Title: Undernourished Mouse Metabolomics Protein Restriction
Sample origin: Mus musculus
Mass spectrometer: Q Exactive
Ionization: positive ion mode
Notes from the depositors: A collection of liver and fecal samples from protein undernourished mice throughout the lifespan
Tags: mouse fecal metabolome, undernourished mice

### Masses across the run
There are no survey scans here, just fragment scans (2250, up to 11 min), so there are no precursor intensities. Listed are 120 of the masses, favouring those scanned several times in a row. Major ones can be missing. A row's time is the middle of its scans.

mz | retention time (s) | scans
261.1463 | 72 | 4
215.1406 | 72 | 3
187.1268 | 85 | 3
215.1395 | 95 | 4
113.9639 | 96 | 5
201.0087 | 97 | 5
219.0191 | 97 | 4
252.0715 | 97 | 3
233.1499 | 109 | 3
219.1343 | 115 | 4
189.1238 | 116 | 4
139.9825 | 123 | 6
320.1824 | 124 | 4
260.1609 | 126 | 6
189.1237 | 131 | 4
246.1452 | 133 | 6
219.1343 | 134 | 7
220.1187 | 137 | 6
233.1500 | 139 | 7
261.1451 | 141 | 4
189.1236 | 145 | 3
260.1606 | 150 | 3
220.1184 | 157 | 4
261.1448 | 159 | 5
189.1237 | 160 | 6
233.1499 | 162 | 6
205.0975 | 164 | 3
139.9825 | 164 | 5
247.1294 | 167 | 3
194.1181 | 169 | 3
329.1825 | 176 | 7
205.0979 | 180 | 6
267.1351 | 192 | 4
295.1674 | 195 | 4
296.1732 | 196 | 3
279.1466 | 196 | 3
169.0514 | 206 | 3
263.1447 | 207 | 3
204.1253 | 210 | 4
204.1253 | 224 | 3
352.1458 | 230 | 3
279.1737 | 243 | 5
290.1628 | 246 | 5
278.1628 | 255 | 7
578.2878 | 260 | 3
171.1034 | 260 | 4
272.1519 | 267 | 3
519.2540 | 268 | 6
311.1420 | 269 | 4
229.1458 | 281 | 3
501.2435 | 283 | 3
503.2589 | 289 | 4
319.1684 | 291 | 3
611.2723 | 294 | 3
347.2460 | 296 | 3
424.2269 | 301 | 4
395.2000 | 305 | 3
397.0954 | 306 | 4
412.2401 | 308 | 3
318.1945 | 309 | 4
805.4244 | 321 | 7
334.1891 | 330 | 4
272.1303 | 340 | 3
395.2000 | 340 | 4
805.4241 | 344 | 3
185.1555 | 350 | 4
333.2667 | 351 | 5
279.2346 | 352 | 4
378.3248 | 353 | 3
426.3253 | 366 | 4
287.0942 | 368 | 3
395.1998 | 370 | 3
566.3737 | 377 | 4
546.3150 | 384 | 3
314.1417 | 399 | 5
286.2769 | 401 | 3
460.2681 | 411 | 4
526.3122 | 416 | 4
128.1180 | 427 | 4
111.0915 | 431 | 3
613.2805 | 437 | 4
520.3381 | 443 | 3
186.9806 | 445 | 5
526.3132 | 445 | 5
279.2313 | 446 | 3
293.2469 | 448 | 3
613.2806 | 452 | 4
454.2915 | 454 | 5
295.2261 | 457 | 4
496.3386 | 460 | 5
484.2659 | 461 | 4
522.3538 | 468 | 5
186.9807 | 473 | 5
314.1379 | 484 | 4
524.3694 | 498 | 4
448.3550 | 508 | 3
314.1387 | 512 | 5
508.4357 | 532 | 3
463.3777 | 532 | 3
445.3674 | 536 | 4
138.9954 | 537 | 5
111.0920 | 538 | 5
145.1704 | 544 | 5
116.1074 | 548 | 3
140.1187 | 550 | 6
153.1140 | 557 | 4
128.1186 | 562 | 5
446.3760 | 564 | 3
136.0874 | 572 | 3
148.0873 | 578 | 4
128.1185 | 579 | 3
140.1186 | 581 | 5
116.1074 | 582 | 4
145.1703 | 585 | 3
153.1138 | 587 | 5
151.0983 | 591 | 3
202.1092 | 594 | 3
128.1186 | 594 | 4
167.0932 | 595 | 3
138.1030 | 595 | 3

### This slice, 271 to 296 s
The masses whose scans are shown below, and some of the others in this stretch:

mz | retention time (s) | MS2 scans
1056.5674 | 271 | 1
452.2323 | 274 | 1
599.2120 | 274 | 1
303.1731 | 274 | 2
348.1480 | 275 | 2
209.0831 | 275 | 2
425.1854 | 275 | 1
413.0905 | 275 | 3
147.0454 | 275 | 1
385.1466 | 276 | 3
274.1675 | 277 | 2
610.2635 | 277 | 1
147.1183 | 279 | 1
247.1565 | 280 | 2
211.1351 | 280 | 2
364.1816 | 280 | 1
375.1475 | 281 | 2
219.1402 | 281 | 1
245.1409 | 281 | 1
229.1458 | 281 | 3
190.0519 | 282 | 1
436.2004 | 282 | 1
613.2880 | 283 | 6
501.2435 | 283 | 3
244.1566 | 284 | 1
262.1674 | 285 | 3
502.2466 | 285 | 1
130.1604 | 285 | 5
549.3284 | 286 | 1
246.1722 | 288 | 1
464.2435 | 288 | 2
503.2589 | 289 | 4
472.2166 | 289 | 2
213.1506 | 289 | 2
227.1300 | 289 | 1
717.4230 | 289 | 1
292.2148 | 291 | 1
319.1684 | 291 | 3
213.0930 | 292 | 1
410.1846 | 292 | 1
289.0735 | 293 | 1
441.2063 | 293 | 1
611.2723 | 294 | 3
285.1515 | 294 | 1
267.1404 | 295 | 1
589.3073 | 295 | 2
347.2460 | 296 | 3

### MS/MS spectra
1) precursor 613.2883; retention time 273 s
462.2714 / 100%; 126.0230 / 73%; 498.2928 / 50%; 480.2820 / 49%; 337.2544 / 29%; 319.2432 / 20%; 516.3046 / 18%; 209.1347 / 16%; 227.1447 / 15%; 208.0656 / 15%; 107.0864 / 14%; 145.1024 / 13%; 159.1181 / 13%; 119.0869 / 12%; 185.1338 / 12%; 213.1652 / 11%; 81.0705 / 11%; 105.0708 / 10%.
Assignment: Peaks explained: 498.2928 C23H48NO6S2+, 208.0656 C7H14NO4S+, 126.0230 C2H8NO3S+, 107.0864 C8H11+. Tentatively 3-Sulfocholyltaurine, CC(CCC(=O)NCCS(=O)(=O)O)C1CCC2C3C(O)CC4CC(OS(=O)(=O)O)CCC4(C)C3CC(O)C12C or a related isomer (C26H45NO10S2, [M+NH4]+). Estimated probability 0.52. Class: Steroids and steroid derivatives.
Structure candidates for C26H45NO10S2 [M+NH4]+, most likely first:
- 3-Sulfocholyltaurine, CC(CCC(=O)NCCS(=O)(=O)O)C1CCC2C3C(O)CC4CC(OS(=O)(=O)O)CCC4(C)C3CC(O)C12C (0.26)
- CC(CCC(=O)NCCS(=O)(=O)O)C1CCC2C3C(OS(=O)(=O)O)CC4CC(O)CCC4(C)C3CC(O)C12C (0.16)
- none of these (0.58)

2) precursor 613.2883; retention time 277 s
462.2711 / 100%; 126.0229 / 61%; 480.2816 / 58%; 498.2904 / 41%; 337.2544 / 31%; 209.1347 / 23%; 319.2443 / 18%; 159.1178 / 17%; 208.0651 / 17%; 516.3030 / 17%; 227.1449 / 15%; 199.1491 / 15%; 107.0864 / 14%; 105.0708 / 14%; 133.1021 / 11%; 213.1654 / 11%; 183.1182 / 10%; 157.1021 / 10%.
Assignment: Assigned product ions: 498.2904 C23H48NO6S2+, 208.0651 C7H14NO4S+, 159.1178 C12H15+, 126.0229 C2H8NO3S+. Tentatively 3-Sulfocholyltaurine, CC(CCC(=O)NCCS(=O)(=O)O)C1CCC2C3C(O)CC4CC(OS(=O)(=O)O)CCC4(C)C3CC(O)C12C or a related isomer (C26H45NO10S2, [M+NH4]+). Estimated probability 0.52. Class: Steroids and steroid derivatives.
Structure candidates for C26H45NO10S2 [M+NH4]+, most likely first:
- 3-Sulfocholyltaurine, CC(CCC(=O)NCCS(=O)(=O)O)C1CCC2C3C(O)CC4CC(OS(=O)(=O)O)CCC4(C)C3CC(O)C12C (0.26)
- CC(CCC(=O)NCCS(=O)(=O)O)C1CCC2C3C(OS(=O)(=O)O)CC4CC(O)CCC4(C)C3CC(O)C12C (0.16)
- none of these (0.58)

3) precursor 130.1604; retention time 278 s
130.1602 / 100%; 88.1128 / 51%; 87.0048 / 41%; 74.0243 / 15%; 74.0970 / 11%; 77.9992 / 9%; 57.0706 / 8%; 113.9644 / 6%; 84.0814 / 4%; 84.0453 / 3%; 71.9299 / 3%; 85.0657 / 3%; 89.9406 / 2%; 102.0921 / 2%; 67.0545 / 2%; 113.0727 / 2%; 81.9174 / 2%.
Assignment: Precursor loses C3H6 to 88.1128, C4H8 to 74.0970. Ion formula C8H20N+; adduct and structure open. A better scan would help confirm this.

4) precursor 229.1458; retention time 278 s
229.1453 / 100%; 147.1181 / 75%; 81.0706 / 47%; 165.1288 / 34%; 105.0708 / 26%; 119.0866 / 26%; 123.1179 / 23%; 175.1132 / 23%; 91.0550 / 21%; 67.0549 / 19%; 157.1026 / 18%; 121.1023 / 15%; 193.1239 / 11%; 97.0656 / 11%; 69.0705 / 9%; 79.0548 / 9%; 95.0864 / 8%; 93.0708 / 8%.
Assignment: Precursor loses 2 H2O to 193.1239, 3 H2O to 175.1132, CH2O2 + H2O to 165.1288. Likely the lipid FA 12:2;O2 (C12H20O4, [M+H]+). A better scan would help confirm this. Estimated probability 0.77.

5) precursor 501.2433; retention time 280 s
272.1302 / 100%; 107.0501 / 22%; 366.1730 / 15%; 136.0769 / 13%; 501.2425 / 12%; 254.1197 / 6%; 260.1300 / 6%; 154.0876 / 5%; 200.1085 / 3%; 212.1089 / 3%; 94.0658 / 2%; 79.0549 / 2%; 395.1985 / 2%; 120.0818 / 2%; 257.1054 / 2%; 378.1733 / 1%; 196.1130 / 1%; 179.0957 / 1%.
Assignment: Assigned ions: 366.1730 C22H24NO4+, 272.1302 C16H18NO3+, 136.0769 C8H10NO+, 107.0501 C7H7O+. Best ion formula, uncertain: C30H33N2O5+. Estimated probability 0.76.

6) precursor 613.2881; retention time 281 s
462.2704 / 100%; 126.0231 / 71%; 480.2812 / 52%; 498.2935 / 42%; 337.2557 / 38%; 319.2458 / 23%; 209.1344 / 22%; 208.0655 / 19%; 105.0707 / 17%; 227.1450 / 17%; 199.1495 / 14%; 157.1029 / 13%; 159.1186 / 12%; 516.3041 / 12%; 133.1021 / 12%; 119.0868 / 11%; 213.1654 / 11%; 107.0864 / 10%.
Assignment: Assigned ions: 498.2935 C23H48NO6S2+, 126.0231 C2H8NO3S+. Tentatively 3-Sulfocholyltaurine, CC(CCC(=O)NCCS(=O)(=O)O)C1CCC2C3C(O)CC4CC(OS(=O)(=O)O)CCC4(C)C3CC(O)C12C or a related isomer (C26H45NO10S2, [M+NH4]+). Estimated probability 0.52. Class: Steroids and steroid derivatives.
Structure candidates for C26H45NO10S2 [M+NH4]+, most likely first:
- 3-Sulfocholyltaurine, CC(CCC(=O)NCCS(=O)(=O)O)C1CCC2C3C(O)CC4CC(OS(=O)(=O)O)CCC4(C)C3CC(O)C12C (0.26)
- CC(CCC(=O)NCCS(=O)(=O)O)C1CCC2C3C(OS(=O)(=O)O)CC4CC(O)CCC4(C)C3CC(O)C12C (0.16)
- none of these (0.58)

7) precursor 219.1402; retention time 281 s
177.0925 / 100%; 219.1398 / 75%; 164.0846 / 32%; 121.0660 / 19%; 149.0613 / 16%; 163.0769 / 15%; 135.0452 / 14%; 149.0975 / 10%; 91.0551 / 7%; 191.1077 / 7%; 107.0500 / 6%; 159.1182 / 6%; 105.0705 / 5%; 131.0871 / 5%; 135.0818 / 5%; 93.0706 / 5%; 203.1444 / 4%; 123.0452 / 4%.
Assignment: Precursor loses C3H6 to 177.0925, C4H8 to 163.0769. Best ion formula, uncertain: C14H19O2+. A better scan would help confirm this. Estimated probability 0.57.
Structure candidates for C14H18O2 [M+H]+, most likely first:
- 2,2,7,7-tetramethyl-3,6-dihydrofuro[3,2-g][1]benzofuran, CC1(C)Cc2ccc3c(c2O1)OC(C)(C)C3 (0.07)
- 3,8-dimethyl-2,3,4,7,8,9-hexahydropyrano[2,3-g]chromene, CC1COc2cc3c(cc2C1)OCC(C)C3 (0.03)
- none of these (0.90)

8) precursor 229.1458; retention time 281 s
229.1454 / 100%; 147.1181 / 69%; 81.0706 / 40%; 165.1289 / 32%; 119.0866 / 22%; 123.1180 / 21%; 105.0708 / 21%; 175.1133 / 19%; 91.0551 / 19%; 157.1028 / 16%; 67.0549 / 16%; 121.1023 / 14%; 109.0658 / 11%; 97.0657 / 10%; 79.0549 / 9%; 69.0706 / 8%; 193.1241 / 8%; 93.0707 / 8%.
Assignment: Precursor loses 2 H2O to 193.1241, 3 H2O to 175.1133, CH2O2 + H2O to 165.1289. Tentatively the lipid FA 12:2;O2 (C12H20O4, [M+H]+). A better scan would help confirm this. Estimated probability 0.64.

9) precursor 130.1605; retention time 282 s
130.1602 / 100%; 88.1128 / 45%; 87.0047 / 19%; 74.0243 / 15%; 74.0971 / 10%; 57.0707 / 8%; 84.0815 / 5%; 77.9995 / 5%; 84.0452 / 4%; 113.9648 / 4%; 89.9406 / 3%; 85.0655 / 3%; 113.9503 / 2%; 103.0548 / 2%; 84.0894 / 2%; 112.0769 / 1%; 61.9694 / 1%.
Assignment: Ion formula C8H20N+; adduct and structure open. Estimated probability 1.00. Class: Organonitrogen compounds.

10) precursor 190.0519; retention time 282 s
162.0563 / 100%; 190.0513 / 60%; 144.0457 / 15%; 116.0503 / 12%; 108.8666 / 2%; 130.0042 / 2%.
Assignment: Precursor loses CO to 162.0563, CH2O2 to 144.0457, C2H2O3 to 116.0503. Ion formula C7H12NO3S+; adduct and structure open.

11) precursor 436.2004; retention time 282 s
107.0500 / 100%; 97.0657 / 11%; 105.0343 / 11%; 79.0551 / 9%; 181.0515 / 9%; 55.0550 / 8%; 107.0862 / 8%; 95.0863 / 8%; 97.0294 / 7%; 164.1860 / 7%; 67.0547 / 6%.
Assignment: Peaks explained: 107.0500 C7H7O+, 105.0343 C7H5O+, 97.0657 C6H9O+. C22H30NO8+; most likely C22H26O8 as [M+NH4]+. No structure assigned. Estimated probability 0.78.

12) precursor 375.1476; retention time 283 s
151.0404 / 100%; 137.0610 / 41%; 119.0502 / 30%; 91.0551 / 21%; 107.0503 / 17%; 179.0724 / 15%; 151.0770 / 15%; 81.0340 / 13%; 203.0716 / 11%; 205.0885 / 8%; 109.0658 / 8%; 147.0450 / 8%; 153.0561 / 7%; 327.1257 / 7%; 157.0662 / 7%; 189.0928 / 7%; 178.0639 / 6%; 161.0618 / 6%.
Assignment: Assigned ions: 179.0724 C10H11O3+, 151.0404 C8H7O3+, 137.0610 C8H9O2+, 119.0502 C8H7O+, 107.0503 C7H7O+, 91.0551 C7H7+. C20H23O7+; most likely C20H22O7 as [M+H]+. No structure assigned. Estimated probability 0.77.
Structure candidates for C20H22O7 [M+H]+, most likely first:
- COc1cc(C(=O)C(C)OC(C)C(=O)c2ccc(O)c(OC)c2)ccc1O (0.39)
- COc1cc(C(=O)C(CO)Oc2ccc(C=CCO)cc2OC)ccc1O (in silico) (0.04)
- COc1cc(C2Oc3cc(C=CCO)cc(OC)c3OC2CO)ccc1O (0.03)
- none of these (0.54)

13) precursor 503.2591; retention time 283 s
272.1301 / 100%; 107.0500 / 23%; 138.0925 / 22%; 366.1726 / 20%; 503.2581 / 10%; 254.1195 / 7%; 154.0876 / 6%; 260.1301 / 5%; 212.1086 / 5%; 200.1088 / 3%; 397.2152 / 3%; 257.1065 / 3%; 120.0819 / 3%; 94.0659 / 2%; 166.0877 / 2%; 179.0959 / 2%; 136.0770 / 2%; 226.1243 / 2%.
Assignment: Best ion formula, uncertain: C30H35N2O5+. Estimated probability 0.64.

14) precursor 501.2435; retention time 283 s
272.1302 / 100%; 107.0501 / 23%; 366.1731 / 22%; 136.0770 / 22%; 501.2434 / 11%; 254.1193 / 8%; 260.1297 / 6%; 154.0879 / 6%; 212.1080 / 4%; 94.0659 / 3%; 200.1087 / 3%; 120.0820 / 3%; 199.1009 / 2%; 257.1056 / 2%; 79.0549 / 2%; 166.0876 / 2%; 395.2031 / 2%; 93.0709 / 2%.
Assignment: Fragment formulas: 272.1302 C16H18NO3+, 136.0770 C8H10NO+, 107.0501 C7H7O+. Best ion formula, uncertain: C30H33N2O5+. Estimated probability 0.76.

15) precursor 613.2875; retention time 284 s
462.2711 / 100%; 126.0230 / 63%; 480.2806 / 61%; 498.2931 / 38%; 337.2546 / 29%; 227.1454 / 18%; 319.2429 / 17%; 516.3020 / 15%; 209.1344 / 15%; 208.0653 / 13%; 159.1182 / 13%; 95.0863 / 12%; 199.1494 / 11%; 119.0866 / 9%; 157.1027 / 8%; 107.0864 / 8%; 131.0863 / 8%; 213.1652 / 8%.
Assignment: Fragment formulas: 498.2931 C23H48NO6S2+, 126.0230 C2H8NO3S+. Tentatively 3-Sulfocholyltaurine, CC(CCC(=O)NCCS(=O)(=O)O)C1CCC2C3C(O)CC4CC(OS(=O)(=O)O)CCC4(C)C3CC(O)C12C or a related isomer (C26H45NO10S2, [M+NH4]+). Estimated probability 0.52. Class: Steroids and steroid derivatives.
Structure candidates for C26H45NO10S2 [M+NH4]+, most likely first:
- 3-Sulfocholyltaurine, CC(CCC(=O)NCCS(=O)(=O)O)C1CCC2C3C(O)CC4CC(OS(=O)(=O)O)CCC4(C)C3CC(O)C12C (0.26)
- CC(CCC(=O)NCCS(=O)(=O)O)C1CCC2C3C(OS(=O)(=O)O)CC4CC(O)CCC4(C)C3CC(O)C12C (0.16)
- none of these (0.58)

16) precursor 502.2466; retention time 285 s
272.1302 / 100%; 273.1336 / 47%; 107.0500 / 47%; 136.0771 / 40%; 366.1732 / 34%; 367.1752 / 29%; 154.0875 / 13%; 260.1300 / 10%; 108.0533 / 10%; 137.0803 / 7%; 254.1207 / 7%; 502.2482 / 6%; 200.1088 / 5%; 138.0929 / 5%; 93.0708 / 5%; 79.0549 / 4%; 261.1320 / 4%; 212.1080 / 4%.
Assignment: Best ion formula, uncertain: C30H33N2O5+. What was isolated is the M+1 isotope of that ion. Estimated probability 0.68.

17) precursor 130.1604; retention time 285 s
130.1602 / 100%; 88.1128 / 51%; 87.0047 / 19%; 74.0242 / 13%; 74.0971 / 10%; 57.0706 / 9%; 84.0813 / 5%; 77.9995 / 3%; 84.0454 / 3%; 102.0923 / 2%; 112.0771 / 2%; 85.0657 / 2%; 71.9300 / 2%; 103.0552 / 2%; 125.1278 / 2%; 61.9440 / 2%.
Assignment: Assigned product ions: 88.1128 C5H14N+, 74.0971 C4H12N+, 57.0706 C4H9+. Ion formula C8H20N+; adduct and structure open. Estimated probability 1.00. Class: Organonitrogen compounds.

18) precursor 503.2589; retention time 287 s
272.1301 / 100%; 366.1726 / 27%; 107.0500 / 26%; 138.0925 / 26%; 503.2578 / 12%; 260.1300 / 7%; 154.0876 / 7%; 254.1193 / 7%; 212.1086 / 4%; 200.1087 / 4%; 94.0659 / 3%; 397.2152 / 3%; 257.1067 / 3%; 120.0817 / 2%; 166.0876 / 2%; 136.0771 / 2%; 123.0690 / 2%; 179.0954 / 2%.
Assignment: Fragment formulas: 366.1726 C22H24NO4+, 272.1301 C16H18NO3+, 138.0925 C8H12NO+, 107.0500 C7H7O+. Best ion formula, uncertain: C30H35N2O5+. Estimated probability 0.64.

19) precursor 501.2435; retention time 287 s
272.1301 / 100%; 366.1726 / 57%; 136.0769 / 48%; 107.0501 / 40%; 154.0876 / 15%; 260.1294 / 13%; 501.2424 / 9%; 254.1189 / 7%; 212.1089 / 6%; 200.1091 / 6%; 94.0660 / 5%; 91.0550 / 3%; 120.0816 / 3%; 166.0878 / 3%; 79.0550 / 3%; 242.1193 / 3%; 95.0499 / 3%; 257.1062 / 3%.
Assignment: Assigned ions: 366.1726 C22H24NO4+, 272.1301 C16H18NO3+, 136.0769 C8H10NO+, 107.0501 C7H7O+. Best ion formula, uncertain: C30H33N2O5+. Estimated probability 0.76.

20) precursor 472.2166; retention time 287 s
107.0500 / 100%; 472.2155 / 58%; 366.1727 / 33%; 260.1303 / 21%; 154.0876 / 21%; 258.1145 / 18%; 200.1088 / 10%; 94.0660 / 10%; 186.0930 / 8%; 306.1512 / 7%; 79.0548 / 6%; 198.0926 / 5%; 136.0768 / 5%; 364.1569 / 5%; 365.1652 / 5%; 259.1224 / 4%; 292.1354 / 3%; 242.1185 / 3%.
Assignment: Ion formula C22H34NO10+; adduct and structure open. Estimated probability 0.91. Class: Organooxygen compounds. A better scan would help confirm this.

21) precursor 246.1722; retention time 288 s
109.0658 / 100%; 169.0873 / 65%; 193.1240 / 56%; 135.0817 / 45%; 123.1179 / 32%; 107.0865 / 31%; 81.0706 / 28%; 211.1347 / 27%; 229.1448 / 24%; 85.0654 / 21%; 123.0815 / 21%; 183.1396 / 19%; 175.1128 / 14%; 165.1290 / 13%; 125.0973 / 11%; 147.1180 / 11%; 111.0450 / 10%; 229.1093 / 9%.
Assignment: Precursor loses NH3 to 229.1448, H2O + NH3 to 211.1347. Best ion formula, uncertain: C12H24NO4+. Another ion of the same compound would help confirm this. Estimated probability 0.62.

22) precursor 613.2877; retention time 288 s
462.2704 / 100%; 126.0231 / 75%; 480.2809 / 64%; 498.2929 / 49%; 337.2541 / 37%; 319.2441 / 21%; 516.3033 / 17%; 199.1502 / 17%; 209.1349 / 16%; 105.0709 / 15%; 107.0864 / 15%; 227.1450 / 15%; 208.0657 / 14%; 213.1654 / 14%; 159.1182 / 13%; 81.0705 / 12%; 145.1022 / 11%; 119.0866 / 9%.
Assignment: Assigned ions: 516.3033 C26H46NO7S+, 498.2929 C23H48NO6S2+, 126.0231 C2H8NO3S+, 105.0709 C8H9+. Tentatively 3-Sulfocholyltaurine, CC(CCC(=O)NCCS(=O)(=O)O)C1CCC2C3C(O)CC4CC(OS(=O)(=O)O)CCC4(C)C3CC(O)C12C or a related isomer (C26H45NO10S2, [M+NH4]+). Estimated probability 0.52. Class: Steroids and steroid derivatives.
Structure candidates for C26H45NO10S2 [M+NH4]+, most likely first:
- 3-Sulfocholyltaurine, CC(CCC(=O)NCCS(=O)(=O)O)C1CCC2C3C(O)CC4CC(OS(=O)(=O)O)CCC4(C)C3CC(O)C12C (0.26)
- CC(CCC(=O)NCCS(=O)(=O)O)C1CCC2C3C(OS(=O)(=O)O)CC4CC(O)CCC4(C)C3CC(O)C12C (0.16)
- none of these (0.58)

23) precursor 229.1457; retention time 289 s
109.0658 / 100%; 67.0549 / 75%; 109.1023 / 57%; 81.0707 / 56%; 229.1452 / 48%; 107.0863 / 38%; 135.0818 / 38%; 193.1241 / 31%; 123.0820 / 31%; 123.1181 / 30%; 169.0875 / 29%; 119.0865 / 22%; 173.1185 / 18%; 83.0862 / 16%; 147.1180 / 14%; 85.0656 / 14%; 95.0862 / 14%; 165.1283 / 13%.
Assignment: Precursor loses 2 H2O to 193.1241, CH2O2 + H2O to 165.1283, C6H10O4 to 83.0862. C12H21O4+; most likely C12H20O4 as [M+H]+. No structure assigned. A better scan would help confirm this. Estimated probability 0.82.

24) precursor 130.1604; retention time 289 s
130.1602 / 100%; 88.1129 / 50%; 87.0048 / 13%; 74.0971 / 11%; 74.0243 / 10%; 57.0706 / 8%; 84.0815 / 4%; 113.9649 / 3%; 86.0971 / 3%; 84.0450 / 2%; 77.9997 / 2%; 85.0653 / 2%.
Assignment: Fragment formulas: 88.1129 C5H14N+, 86.0971 C5H12N+, 74.0971 C4H12N+, 57.0706 C4H9+. Ion formula C8H20N+; adduct and structure open. Estimated probability 1.00. Class: Organonitrogen compounds.

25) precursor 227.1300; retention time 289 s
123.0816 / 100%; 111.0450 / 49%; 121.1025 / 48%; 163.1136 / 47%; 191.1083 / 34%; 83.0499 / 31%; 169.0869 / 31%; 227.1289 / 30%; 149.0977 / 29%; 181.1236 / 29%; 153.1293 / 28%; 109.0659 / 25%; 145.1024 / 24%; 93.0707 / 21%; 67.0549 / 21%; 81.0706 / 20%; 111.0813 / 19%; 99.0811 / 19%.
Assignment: Precursor loses 2 H2O to 191.1083, CH2O2 to 181.1236, CH2O2 + H2O to 163.1136, C2H2O3 to 153.1293. C12H19O4+; most likely C12H18O4 as [M+H]+. No structure assigned. A better scan would help confirm this. Estimated probability 0.79.

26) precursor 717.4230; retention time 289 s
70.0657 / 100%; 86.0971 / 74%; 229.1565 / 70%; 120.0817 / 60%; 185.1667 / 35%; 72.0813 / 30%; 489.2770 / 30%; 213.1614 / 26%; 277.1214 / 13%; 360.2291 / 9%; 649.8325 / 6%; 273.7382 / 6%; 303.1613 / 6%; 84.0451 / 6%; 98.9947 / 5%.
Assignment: C36H57N6O9+; most likely C36H56N6O9 as [M+H]+. No structure assigned. A better scan would help confirm this. Estimated probability 0.78.

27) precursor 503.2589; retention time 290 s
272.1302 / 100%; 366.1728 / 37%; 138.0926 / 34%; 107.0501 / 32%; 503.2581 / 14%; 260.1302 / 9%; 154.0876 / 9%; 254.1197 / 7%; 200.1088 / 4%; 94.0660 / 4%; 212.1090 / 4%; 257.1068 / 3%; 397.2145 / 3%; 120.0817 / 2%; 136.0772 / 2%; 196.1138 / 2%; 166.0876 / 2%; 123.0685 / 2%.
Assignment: Assigned product ions: 366.1728 C22H24NO4+, 272.1302 C16H18NO3+, 138.0926 C8H12NO+. Best ion formula, uncertain: C30H35N2O5+. Estimated probability 0.64.

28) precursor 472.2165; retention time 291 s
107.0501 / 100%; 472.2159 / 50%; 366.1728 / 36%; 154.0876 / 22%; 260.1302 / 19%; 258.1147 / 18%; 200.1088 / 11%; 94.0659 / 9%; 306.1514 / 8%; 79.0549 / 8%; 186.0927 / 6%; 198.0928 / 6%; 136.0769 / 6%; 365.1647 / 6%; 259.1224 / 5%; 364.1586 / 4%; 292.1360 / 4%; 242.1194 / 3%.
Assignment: Best ion formula, uncertain: C22H34NO10+. A better scan would help confirm this. Estimated probability 0.75.

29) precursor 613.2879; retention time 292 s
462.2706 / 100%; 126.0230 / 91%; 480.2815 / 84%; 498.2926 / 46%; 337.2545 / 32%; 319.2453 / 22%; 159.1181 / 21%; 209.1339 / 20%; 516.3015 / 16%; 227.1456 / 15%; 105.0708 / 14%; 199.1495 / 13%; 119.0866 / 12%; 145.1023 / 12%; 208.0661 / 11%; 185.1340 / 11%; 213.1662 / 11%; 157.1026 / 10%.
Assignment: Assigned ions: 498.2926 C23H48NO6S2+, 159.1181 C12H15+, 126.0230 C2H8NO3S+. Tentatively 3-Sulfocholyltaurine, CC(CCC(=O)NCCS(=O)(=O)O)C1CCC2C3C(O)CC4CC(OS(=O)(=O)O)CCC4(C)C3CC(O)C12C or a related isomer (C26H45NO10S2, [M+NH4]+). Estimated probability 0.52. Class: Steroids and steroid derivatives.
Structure candidates for C26H45NO10S2 [M+NH4]+, most likely first:
- 3-Sulfocholyltaurine, CC(CCC(=O)NCCS(=O)(=O)O)C1CCC2C3C(O)CC4CC(OS(=O)(=O)O)CCC4(C)C3CC(O)C12C (0.26)
- CC(CCC(=O)NCCS(=O)(=O)O)C1CCC2C3C(OS(=O)(=O)O)CC4CC(O)CCC4(C)C3CC(O)C12C (0.16)
- none of these (0.58)

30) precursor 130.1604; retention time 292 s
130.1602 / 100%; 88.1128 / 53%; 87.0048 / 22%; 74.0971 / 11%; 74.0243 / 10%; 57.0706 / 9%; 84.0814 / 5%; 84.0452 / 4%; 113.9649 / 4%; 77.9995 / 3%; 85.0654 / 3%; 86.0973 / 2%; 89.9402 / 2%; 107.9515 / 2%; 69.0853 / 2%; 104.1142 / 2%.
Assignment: Precursor loses C3H6 to 88.1128, C4H8 to 74.0971. Best ion formula, uncertain: C8H20N+. A better scan would help confirm this. Estimated probability 0.66.

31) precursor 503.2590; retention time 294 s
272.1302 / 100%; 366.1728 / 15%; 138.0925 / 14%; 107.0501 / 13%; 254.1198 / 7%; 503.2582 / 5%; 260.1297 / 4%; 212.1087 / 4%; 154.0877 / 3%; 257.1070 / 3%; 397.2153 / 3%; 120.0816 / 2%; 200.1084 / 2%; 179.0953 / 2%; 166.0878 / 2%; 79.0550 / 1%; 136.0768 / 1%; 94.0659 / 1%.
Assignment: Assigned product ions: 366.1728 C22H24NO4+, 272.1302 C16H18NO3+. Best ion formula, uncertain: C30H35N2O5+. Estimated probability 0.64.

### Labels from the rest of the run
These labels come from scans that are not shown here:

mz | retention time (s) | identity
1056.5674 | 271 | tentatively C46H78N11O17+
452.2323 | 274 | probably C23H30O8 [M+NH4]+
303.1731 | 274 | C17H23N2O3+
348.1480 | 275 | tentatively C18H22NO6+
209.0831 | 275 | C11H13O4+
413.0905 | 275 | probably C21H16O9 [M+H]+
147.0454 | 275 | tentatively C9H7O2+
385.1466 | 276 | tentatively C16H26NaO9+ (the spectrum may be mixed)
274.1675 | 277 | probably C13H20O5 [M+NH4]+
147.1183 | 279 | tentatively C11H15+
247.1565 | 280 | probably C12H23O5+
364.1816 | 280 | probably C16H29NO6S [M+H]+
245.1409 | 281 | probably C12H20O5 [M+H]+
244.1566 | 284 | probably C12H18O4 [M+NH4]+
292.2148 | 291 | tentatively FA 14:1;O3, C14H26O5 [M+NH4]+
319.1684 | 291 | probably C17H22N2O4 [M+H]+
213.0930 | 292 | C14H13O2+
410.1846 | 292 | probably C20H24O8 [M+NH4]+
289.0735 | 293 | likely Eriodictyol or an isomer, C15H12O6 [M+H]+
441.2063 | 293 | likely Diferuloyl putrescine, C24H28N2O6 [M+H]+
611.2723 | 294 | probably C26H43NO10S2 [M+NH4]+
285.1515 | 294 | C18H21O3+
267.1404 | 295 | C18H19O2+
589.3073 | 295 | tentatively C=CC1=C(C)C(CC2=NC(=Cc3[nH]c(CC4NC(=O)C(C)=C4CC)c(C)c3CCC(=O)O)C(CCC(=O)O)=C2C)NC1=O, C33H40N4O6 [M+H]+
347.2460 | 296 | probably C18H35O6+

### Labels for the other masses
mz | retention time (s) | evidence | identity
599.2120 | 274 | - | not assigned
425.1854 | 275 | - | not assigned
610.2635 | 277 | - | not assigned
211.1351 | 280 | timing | probably [M+H-H2O]+ of the molecule that gives 229.1458 (likely FA 12:2;O2)
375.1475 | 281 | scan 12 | probably C20H22O7 [M+H]+
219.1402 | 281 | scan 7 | tentatively C14H19O2+
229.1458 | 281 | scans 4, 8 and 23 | likely FA 12:2;O2, C12H20O4 [M+H]+
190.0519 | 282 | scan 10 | probably C7H12NO3S+
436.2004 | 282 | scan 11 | probably C22H26O8 [M+NH4]+
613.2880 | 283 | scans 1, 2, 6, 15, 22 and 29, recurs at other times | tentatively 3-Sulfocholyltaurine or an isomer, C26H45NO10S2 [M+NH4]+ (perhaps background, or a peak's tail)
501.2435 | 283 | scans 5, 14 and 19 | tentatively C30H33N2O5+
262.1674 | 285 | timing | probably [M+NH4]+ of the molecule that gives 245.1409 (C12H20O5)
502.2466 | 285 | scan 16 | perhaps an isotope peak of C30H33N2O5+
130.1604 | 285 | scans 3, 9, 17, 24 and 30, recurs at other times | probably C8H20N+ (perhaps background, or a peak's tail)
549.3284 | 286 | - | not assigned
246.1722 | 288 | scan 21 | tentatively C12H24NO4+
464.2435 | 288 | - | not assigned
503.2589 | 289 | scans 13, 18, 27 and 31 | tentatively C30H35N2O5+
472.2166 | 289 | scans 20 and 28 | probably C22H34NO10+
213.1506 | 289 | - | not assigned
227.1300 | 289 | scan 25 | probably C12H18O4 [M+H]+
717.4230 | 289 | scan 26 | probably C36H56N6O9 [M+H]+

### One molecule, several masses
- At 281 s, 2 masses probably come from one molecule, C12H20O5: 245.1409 [M+H]+ and 262.1674 [M+NH4]+.
- At 281 s, 2 masses probably come from one molecule, likely FA 12:2;O2 (C12H20O4): 229.1458 [M+H]+ and 211.1351 [M+H-H2O]+.